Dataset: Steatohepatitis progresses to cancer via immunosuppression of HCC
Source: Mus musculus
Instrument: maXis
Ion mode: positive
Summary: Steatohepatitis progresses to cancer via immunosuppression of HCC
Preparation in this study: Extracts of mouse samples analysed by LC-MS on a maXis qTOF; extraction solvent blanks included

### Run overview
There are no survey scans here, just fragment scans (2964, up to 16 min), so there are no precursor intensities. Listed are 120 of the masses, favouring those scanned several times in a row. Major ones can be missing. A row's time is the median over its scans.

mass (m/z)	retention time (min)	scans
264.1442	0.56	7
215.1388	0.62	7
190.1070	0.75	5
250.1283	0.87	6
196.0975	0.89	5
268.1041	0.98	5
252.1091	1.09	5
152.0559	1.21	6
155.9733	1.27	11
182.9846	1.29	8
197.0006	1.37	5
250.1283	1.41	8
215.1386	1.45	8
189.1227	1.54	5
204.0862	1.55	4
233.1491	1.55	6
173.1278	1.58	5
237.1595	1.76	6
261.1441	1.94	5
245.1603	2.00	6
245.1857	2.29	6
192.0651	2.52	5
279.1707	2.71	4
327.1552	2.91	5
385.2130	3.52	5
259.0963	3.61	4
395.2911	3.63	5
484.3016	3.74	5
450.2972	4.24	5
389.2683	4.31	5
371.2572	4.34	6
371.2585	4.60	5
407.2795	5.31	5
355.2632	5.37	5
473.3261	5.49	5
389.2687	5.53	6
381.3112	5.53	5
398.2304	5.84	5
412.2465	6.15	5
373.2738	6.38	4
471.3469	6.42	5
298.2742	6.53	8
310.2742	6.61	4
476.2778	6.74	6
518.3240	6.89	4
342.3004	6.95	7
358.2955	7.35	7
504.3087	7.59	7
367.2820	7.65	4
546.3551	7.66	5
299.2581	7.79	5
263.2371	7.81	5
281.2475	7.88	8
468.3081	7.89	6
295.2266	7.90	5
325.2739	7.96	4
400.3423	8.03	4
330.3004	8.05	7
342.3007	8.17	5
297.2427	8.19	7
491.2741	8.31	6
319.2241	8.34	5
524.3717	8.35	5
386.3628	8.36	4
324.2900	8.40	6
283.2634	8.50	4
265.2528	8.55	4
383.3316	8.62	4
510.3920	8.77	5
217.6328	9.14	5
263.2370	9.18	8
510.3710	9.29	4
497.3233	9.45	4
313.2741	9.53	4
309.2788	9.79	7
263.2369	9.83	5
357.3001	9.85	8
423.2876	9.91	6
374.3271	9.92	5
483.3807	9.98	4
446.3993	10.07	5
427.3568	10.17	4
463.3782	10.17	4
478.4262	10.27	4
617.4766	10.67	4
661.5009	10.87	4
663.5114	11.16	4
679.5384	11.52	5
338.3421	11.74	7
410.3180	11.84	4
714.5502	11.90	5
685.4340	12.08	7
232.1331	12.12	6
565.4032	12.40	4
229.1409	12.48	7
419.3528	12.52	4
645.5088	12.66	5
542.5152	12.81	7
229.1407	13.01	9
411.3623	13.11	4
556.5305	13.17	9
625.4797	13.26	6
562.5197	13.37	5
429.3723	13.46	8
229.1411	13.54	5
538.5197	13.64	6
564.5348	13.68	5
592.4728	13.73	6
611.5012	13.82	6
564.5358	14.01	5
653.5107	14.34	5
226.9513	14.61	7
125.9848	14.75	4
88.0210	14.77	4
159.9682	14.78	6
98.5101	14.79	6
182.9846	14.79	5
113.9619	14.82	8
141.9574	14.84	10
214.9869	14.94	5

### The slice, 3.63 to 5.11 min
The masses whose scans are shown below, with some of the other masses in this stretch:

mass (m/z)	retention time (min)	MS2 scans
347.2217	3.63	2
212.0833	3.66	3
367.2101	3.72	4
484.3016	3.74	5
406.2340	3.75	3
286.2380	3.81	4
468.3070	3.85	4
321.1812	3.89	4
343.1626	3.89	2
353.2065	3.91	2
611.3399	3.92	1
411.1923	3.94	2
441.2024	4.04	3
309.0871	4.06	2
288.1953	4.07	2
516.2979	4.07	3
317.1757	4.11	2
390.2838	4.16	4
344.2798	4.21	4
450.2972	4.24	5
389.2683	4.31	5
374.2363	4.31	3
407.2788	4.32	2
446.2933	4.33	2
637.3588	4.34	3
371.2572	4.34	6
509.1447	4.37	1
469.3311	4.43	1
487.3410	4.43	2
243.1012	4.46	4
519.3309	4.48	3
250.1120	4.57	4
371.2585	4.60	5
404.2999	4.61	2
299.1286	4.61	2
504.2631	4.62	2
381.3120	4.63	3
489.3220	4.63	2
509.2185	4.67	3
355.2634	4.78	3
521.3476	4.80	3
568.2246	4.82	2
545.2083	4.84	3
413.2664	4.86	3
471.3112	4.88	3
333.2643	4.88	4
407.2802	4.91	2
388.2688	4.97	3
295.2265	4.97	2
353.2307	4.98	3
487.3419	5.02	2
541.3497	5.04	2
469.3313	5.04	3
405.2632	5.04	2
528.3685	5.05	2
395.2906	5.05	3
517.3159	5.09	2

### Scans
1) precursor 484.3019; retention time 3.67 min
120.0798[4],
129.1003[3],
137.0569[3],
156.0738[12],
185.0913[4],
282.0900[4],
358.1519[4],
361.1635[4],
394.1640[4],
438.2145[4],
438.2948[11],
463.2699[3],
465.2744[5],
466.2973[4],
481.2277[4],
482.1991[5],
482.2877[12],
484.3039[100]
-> Mass differences fit CH2O2 to 438.2948. By mass alone: 120.0798 C8H10N+. Often a marker: 120.0798 (phenylalanine immonium); isomers are possible. No confident formula. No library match.

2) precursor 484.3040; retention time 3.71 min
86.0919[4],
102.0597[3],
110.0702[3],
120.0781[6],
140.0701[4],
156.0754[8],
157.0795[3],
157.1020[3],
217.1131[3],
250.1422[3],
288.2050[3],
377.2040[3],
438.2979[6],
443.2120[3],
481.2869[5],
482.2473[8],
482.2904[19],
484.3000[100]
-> Mass differences fit CH2O2 to 438.2979. By mass alone: 110.0702 C5H8N3+. Often a marker: 110.0702 (histidine immonium); isomers are possible. No confident formula. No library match.

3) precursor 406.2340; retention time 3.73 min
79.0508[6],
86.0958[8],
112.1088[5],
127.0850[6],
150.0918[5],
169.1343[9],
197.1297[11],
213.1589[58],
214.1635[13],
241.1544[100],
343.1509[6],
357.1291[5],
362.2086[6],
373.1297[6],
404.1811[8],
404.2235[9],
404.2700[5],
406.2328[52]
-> Ion C21H32N3O5+, likely [M+H]+ of C21H31N3O5; structure open. Estimated probability 0.83. Class: Carboxylic acids and derivatives.
Assigned peaks:
  86.0958 C5H12N+
  150.0918 C9H12NO+
  213.1589 C11H21N2O2+
  241.1544 C12H21N2O3+
  406.2328 precursor

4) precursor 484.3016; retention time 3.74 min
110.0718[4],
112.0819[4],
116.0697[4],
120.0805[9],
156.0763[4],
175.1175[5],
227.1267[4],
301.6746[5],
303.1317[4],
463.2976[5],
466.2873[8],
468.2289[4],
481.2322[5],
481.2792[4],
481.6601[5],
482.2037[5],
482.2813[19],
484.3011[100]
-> By mass alone: 156.0763 C6H10N3O2+, 120.0805 C8H10N+, 116.0697 C5H10NO2+. Often a marker: 120.0805 (phenylalanine immonium); isomers are possible. No confident formula. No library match.

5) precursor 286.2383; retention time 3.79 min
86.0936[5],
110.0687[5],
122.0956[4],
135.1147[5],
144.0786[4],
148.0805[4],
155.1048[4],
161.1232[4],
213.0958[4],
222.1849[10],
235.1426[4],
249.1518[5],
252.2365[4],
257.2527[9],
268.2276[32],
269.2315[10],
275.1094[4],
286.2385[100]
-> Best ion formula, uncertain: C16H32NO3+.

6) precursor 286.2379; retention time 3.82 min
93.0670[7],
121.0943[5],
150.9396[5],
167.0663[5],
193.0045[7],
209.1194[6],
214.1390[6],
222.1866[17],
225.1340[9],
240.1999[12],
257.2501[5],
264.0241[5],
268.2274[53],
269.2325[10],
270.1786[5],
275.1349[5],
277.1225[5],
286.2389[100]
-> Mass differences fit H2O to 268.2274. No confident formula. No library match.

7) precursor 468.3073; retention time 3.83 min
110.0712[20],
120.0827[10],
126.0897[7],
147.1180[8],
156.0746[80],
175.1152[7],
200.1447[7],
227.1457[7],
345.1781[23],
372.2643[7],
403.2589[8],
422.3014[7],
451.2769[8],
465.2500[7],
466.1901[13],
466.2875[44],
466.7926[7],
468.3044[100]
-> Best ion formula, uncertain: C24H42N3O6+.

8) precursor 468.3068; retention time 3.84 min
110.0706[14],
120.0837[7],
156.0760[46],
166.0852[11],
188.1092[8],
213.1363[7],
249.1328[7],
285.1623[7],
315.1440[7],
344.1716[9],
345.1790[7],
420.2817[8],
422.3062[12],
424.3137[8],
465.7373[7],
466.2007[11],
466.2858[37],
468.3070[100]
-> Best ion formula, uncertain: C24H42N3O6+.

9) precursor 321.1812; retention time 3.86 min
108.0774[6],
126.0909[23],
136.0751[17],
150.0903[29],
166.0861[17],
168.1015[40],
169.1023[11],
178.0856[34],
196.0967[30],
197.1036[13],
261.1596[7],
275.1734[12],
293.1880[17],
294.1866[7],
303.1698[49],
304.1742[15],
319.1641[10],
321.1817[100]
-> Ion C17H25N2O4+, likely [M+H]+ of C17H24N2O4; structure open. Estimated probability 0.87.
Assigned peaks:
  126.0909 C7H12NO+
  136.0751 C8H10NO+
  150.0903 C9H12NO+
  166.0861 C9H12NO2+
  168.1015 C9H14NO2+
  178.0856 C10H12NO2+
  196.0967 C10H14NO3+
  197.1036 C10H15NO3+•
  261.1596 C15H21N2O2+ (C2H4O2 lost)
  275.1734 C16H23N2O2+ (CH2O2 lost)
  303.1698 C17H23N2O3+ (H2O lost)
  321.1817 precursor

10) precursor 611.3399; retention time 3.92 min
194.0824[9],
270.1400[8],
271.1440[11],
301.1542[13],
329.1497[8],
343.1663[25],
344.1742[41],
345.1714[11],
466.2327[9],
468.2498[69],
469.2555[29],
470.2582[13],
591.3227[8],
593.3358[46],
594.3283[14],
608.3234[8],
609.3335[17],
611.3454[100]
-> Ion C33H47N4O7+, likely [M+H]+ of C33H46N4O7; structure open. Estimated probability 0.92.
Assigned peaks:
  194.0824 C13H10N2+•
  271.1440 C16H19N2O2+
  301.1542 C17H21N2O3+
  329.1497 C18H21N2O4+
  343.1663 C22H21N3O+•
  344.1742 C22H22N3O+
  466.2327 C26H32N3O5+
  611.3454 precursor

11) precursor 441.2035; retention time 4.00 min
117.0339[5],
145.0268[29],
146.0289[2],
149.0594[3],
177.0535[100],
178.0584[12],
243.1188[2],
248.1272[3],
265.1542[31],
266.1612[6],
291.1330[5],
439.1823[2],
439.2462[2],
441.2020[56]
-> [M+H]+ of Diferuloyl putrescine (C24H28N2O6); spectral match. COc1cc(C=CC(=O)NCCCCNC(=O)C=Cc2ccc(O)c(OC)c2)ccc1O.
Assigned peaks:
  117.0339 C8H5O+
  149.0594 C9H9O2+ from *C=Cc1ccc(O)c(OC)c1
  177.0535 C10H9O3+ feruloyl acylium
  248.1272 C14H18NO3+ from *CCCCNC(=O)C=Cc1ccc(O)c(OC)c1
  265.1542 C14H21N2O3+ from *NCCCCNC(=O)C=Cc1ccc(O)c(OC)c1
  441.2020 precursor

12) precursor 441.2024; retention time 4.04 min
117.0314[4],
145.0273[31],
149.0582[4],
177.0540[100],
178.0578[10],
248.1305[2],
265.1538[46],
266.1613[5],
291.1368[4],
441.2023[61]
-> Neutral formula C24H28N2O6 ([M+H]+); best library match Diferuloyl putrescine, SMILES COc1cc(C=CC(=O)NCCCCNC(=O)C=Cc2ccc(O)c(OC)c2)ccc1O. Class: Phenols.
Assigned peaks:
  145.0273 C9H5O2+
  177.0540 C10H9O3+ feruloyl acylium
  265.1538 C14H21N2O3+ from *NCCCCNC(=O)C=Cc1ccc(O)c(OC)c1
  291.1368 C20H19O2+
  441.2023 precursor

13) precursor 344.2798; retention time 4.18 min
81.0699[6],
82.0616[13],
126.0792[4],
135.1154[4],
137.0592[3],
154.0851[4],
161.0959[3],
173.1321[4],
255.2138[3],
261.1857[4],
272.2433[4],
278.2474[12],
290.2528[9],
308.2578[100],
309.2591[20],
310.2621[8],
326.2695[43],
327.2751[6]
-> Composition C19H38NO4+; not identified further. Estimated probability 1.00.
Assigned peaks:
  81.0699 C6H9+
  278.2474 C18H32NO+
  308.2578 C19H34NO2+ (2 H2O lost)
  326.2695 C19H36NO3+ (H2O lost)

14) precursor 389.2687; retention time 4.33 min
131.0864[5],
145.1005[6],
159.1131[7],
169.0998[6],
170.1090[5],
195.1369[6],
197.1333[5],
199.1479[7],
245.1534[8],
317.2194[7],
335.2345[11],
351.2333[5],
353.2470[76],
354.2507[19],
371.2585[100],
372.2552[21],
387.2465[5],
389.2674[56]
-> Composition C24H37O4+; not identified further. Estimated probability 1.00. Class: Steroids and steroid derivatives.
Assigned peaks:
  145.1005 C11H13+
  169.0998 C13H13+
  195.1369 C12H19O2+
  199.1479 C15H19+
  245.1534 C16H21O2+
  335.2345 C24H31O+ (3 H2O lost)
  353.2470 C24H33O2+ (2 H2O lost)
  371.2585 C24H35O3+ (H2O lost)
  389.2674 precursor
Ranked candidates:
  0.04 3beta-Hydroxy-11-oxo-5beta-chol-8-en-24-oic Acid, CC(CCC(=O)O)C1CCC2C3=C(C(=O)CC21C)C1(C)CCC(O)CC1CC3 as [M+H]+
  0.04 3,12-Diketocholanic acid, CC(CCC(=O)O)C1CCC2C3CCC4CC(=O)CCC4(C)C3CC(=O)C12C as [M+H]+
  0.03 3beta,7alpha,12alpha-Trihydroxychol-5-en-24-oic Acid, CC(CCC(=O)O)C1CCC2C3C(O)C=C4CC(O)CCC4(C)C3CC(O)C12C as [M+H-H2O]+
  0.89 something else

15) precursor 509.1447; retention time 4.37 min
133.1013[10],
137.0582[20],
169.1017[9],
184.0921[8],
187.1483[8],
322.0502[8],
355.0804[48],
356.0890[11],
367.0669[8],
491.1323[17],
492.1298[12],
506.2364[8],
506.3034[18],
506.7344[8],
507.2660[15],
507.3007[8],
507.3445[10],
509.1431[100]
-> Mass differences fit H2O to 491.1323. By mass alone: 133.1013 C10H13+. No confident formula. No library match.

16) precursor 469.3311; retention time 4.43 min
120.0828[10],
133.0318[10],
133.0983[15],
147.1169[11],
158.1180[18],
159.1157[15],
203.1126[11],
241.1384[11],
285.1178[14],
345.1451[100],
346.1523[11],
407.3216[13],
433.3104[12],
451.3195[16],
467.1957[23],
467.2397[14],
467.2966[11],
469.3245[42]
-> Best ion formula, uncertain: C30H45O4+. Much of the strong signal is not assigned to this ion.

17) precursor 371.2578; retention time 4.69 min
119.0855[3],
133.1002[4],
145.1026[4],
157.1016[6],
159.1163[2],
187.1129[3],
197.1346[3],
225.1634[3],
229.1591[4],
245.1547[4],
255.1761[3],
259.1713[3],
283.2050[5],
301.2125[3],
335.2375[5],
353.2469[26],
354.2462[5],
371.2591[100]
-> Composition C24H35O3+; not identified further. May be an in-source fragment. Estimated probability 1.00.
Assigned peaks:
  119.0855 C9H11+
  133.1002 C10H13+
  157.1016 C12H13+
  159.1163 C12H15+
  225.1634 C17H21+
  229.1591 C16H21O+
  283.2050 C20H27O+ (C4H8O2 lost)
  335.2375 C24H31O+ (2 H2O lost)
  353.2469 C24H33O2+ (H2O lost)
  371.2591 precursor

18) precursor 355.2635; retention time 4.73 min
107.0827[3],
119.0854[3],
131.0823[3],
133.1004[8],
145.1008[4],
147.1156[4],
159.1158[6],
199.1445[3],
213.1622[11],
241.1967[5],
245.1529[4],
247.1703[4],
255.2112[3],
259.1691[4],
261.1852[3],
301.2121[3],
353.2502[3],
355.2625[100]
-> Composition C24H35O2+; not identified further. May be an in-source fragment. Estimated probability 0.99.
Assigned peaks:
  119.0854 C9H11+
  133.1004 C10H13+
  145.1008 C11H13+
  147.1156 C11H15+
  159.1158 C12H15+
  213.1622 C16H21+
  245.1529 C16H21O2+
  255.2112 C19H27+
  259.1691 C17H23O2+ (C7H12 lost)
  261.1852 C17H25O2+ (C7H10 lost)
  355.2625 precursor

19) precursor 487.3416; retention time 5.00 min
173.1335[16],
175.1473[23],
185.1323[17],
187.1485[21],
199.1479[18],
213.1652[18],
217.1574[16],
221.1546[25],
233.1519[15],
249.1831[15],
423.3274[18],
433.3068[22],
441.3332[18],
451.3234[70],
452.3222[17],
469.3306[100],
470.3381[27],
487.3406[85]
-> Composition C30H47O5+; not identified further. Estimated probability 1.00.
Assigned peaks:
  175.1473 C13H19+
  185.1323 C14H17+
  187.1485 C14H19+
  199.1479 C15H19+
  217.1574 C15H21O+
  233.1519 C15H21O2+
  249.1831 C16H25O2+
  433.3068 C30H41O2+ (3 H2O lost)
  441.3332 C29H45O3+ (CH2O2 lost)
  469.3306 C30H45O4+ (H2O lost)
  470.3381 C30H46O4+•
  487.3406 precursor

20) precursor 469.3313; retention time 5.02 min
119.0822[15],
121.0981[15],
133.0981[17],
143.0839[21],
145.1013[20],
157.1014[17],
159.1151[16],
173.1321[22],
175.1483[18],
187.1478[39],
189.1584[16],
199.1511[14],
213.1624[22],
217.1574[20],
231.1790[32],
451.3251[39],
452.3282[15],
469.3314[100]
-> Composition C30H45O4+; not identified further.

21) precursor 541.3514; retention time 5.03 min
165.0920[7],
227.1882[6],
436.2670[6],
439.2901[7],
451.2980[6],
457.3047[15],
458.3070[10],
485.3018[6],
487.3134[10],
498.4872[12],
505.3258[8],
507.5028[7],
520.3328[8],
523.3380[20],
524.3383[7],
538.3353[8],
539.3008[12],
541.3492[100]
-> Best ion formula, uncertain: C28H49N2O8+. This scan alone may not settle the call.

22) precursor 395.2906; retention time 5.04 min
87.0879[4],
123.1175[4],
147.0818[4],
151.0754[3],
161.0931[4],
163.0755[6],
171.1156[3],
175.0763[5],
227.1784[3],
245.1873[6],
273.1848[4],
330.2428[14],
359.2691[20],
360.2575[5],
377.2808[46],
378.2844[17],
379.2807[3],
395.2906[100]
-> Best ion formula, uncertain: C22H39N2O4+. This scan alone may not settle the call.

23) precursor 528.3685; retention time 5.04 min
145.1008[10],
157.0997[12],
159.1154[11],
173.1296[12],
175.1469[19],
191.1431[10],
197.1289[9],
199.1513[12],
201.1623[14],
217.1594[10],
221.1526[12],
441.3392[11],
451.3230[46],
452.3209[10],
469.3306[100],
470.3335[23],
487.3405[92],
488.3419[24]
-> Best ion formula, uncertain: C32H50NO5+. This scan alone may not settle the call. Estimated probability 0.84.
Assigned peaks:
  145.1008 C11H13+
  159.1154 C12H15+
  175.1469 C13H19+
  191.1431 C13H19O+
  201.1623 C15H21+
  221.1526 C14H21O2+
  469.3306 C30H45O4+ (C2H5NO lost)
  487.3405 C30H47O5+ (C2H3N lost)

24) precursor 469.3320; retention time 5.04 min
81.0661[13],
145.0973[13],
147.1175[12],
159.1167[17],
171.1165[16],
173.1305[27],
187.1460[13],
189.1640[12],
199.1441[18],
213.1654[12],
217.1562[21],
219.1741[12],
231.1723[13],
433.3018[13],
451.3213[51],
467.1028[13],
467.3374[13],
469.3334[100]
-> Mass differences fit H2O to 451.3213. By mass alone: 171.1165 C13H15+, 159.1167 C12H15+. No confident formula. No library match.

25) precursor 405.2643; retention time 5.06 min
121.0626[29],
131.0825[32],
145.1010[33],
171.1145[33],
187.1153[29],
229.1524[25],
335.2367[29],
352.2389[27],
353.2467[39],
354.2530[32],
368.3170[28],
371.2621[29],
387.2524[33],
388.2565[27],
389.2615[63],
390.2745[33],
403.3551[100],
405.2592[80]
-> Mass differences fit H2O to 387.2524. By mass alone: 145.1010 C11H13+. No confident formula. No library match.

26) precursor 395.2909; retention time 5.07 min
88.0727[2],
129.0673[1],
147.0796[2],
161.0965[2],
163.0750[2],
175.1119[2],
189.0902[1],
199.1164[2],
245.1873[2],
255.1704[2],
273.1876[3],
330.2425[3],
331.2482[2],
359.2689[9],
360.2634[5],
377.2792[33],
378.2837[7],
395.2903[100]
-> Best ion formula, uncertain: C22H39N2O4+. This scan alone may not settle the call. Estimated probability 0.82.
Assigned peaks:
  147.0796 C10H11O+
  161.0965 C11H13O+
  163.0750 C10H11O2+
  175.1119 C12H15O+
  189.0902 C12H13O2+
  255.1704 C13H23N2O3+
  330.2425 C21H32NO2+
  359.2689 C22H35N2O2+ (2 H2O lost)
  377.2792 C22H37N2O3+ (H2O lost)
  395.2903 precursor

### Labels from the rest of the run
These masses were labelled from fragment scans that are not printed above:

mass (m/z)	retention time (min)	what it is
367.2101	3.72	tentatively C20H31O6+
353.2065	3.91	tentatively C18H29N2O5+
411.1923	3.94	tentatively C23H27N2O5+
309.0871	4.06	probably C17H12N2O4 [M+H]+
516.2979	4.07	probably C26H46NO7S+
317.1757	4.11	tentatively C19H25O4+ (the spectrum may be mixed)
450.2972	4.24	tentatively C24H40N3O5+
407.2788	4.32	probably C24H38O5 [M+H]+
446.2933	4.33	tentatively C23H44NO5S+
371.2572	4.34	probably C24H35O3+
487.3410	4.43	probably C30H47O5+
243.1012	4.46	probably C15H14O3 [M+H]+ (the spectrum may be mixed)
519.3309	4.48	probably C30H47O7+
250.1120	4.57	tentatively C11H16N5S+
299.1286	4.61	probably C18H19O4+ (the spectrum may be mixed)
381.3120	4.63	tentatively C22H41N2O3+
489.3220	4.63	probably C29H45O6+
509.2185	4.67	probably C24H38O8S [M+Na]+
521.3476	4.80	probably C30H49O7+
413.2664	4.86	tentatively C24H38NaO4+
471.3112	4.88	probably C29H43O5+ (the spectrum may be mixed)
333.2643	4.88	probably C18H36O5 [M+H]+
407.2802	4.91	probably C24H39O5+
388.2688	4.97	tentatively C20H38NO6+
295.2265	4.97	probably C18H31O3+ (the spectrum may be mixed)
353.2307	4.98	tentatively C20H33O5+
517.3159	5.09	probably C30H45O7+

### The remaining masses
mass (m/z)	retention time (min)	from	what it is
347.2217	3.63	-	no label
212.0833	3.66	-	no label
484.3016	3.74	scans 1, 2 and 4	no label
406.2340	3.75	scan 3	probably C21H31N3O5 [M+H]+
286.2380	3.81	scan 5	tentatively C16H32NO3+
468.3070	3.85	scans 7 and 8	tentatively C24H42N3O6+
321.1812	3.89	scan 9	probably C17H24N2O4 [M+H]+
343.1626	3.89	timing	probably [M+Na]+ of the molecule that gives 321.1812 (C17H24N2O4)
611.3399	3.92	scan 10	probably C33H46N4O7 [M+H]+
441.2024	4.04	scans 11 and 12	putatively Diferuloyl putrescine, C24H28N2O6 [M+H]+
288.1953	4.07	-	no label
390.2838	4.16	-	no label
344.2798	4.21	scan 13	C19H38NO4+
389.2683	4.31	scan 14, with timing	probably [M+H-H2O]+ of the molecule that gives 407.2788 (C24H38O5)
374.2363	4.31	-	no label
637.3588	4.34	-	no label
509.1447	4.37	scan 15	no label
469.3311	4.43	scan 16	tentatively C30H45O4+ (the spectrum may be mixed)
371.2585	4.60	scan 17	C24H35O3+
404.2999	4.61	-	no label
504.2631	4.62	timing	probably [M+NH4]+ of the molecule that gives 509.2185 (C24H38O8S)
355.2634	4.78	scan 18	C24H35O2+
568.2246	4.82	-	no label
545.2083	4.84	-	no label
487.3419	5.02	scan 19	C30H47O5+
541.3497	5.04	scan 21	tentatively C28H49N2O8+
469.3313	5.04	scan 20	probably C30H45O4+
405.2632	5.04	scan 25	no label
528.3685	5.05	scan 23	tentatively C32H50NO5+
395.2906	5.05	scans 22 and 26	tentatively C22H39N2O4+

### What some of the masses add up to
- At 3.89 min, 2 masses probably come from one molecule, C17H24N2O4: 321.1812 [M+H]+ and 343.1626 [M+Na]+.
- At 4.32 min, 2 masses probably come from one molecule, C24H38O5: 407.2788 [M+H]+ and 389.2683 [M+H-H2O]+.
- At 4.67 min, 2 masses probably come from one molecule, C24H38O8S: 509.2185 [M+Na]+ and 504.2631 [M+NH4]+.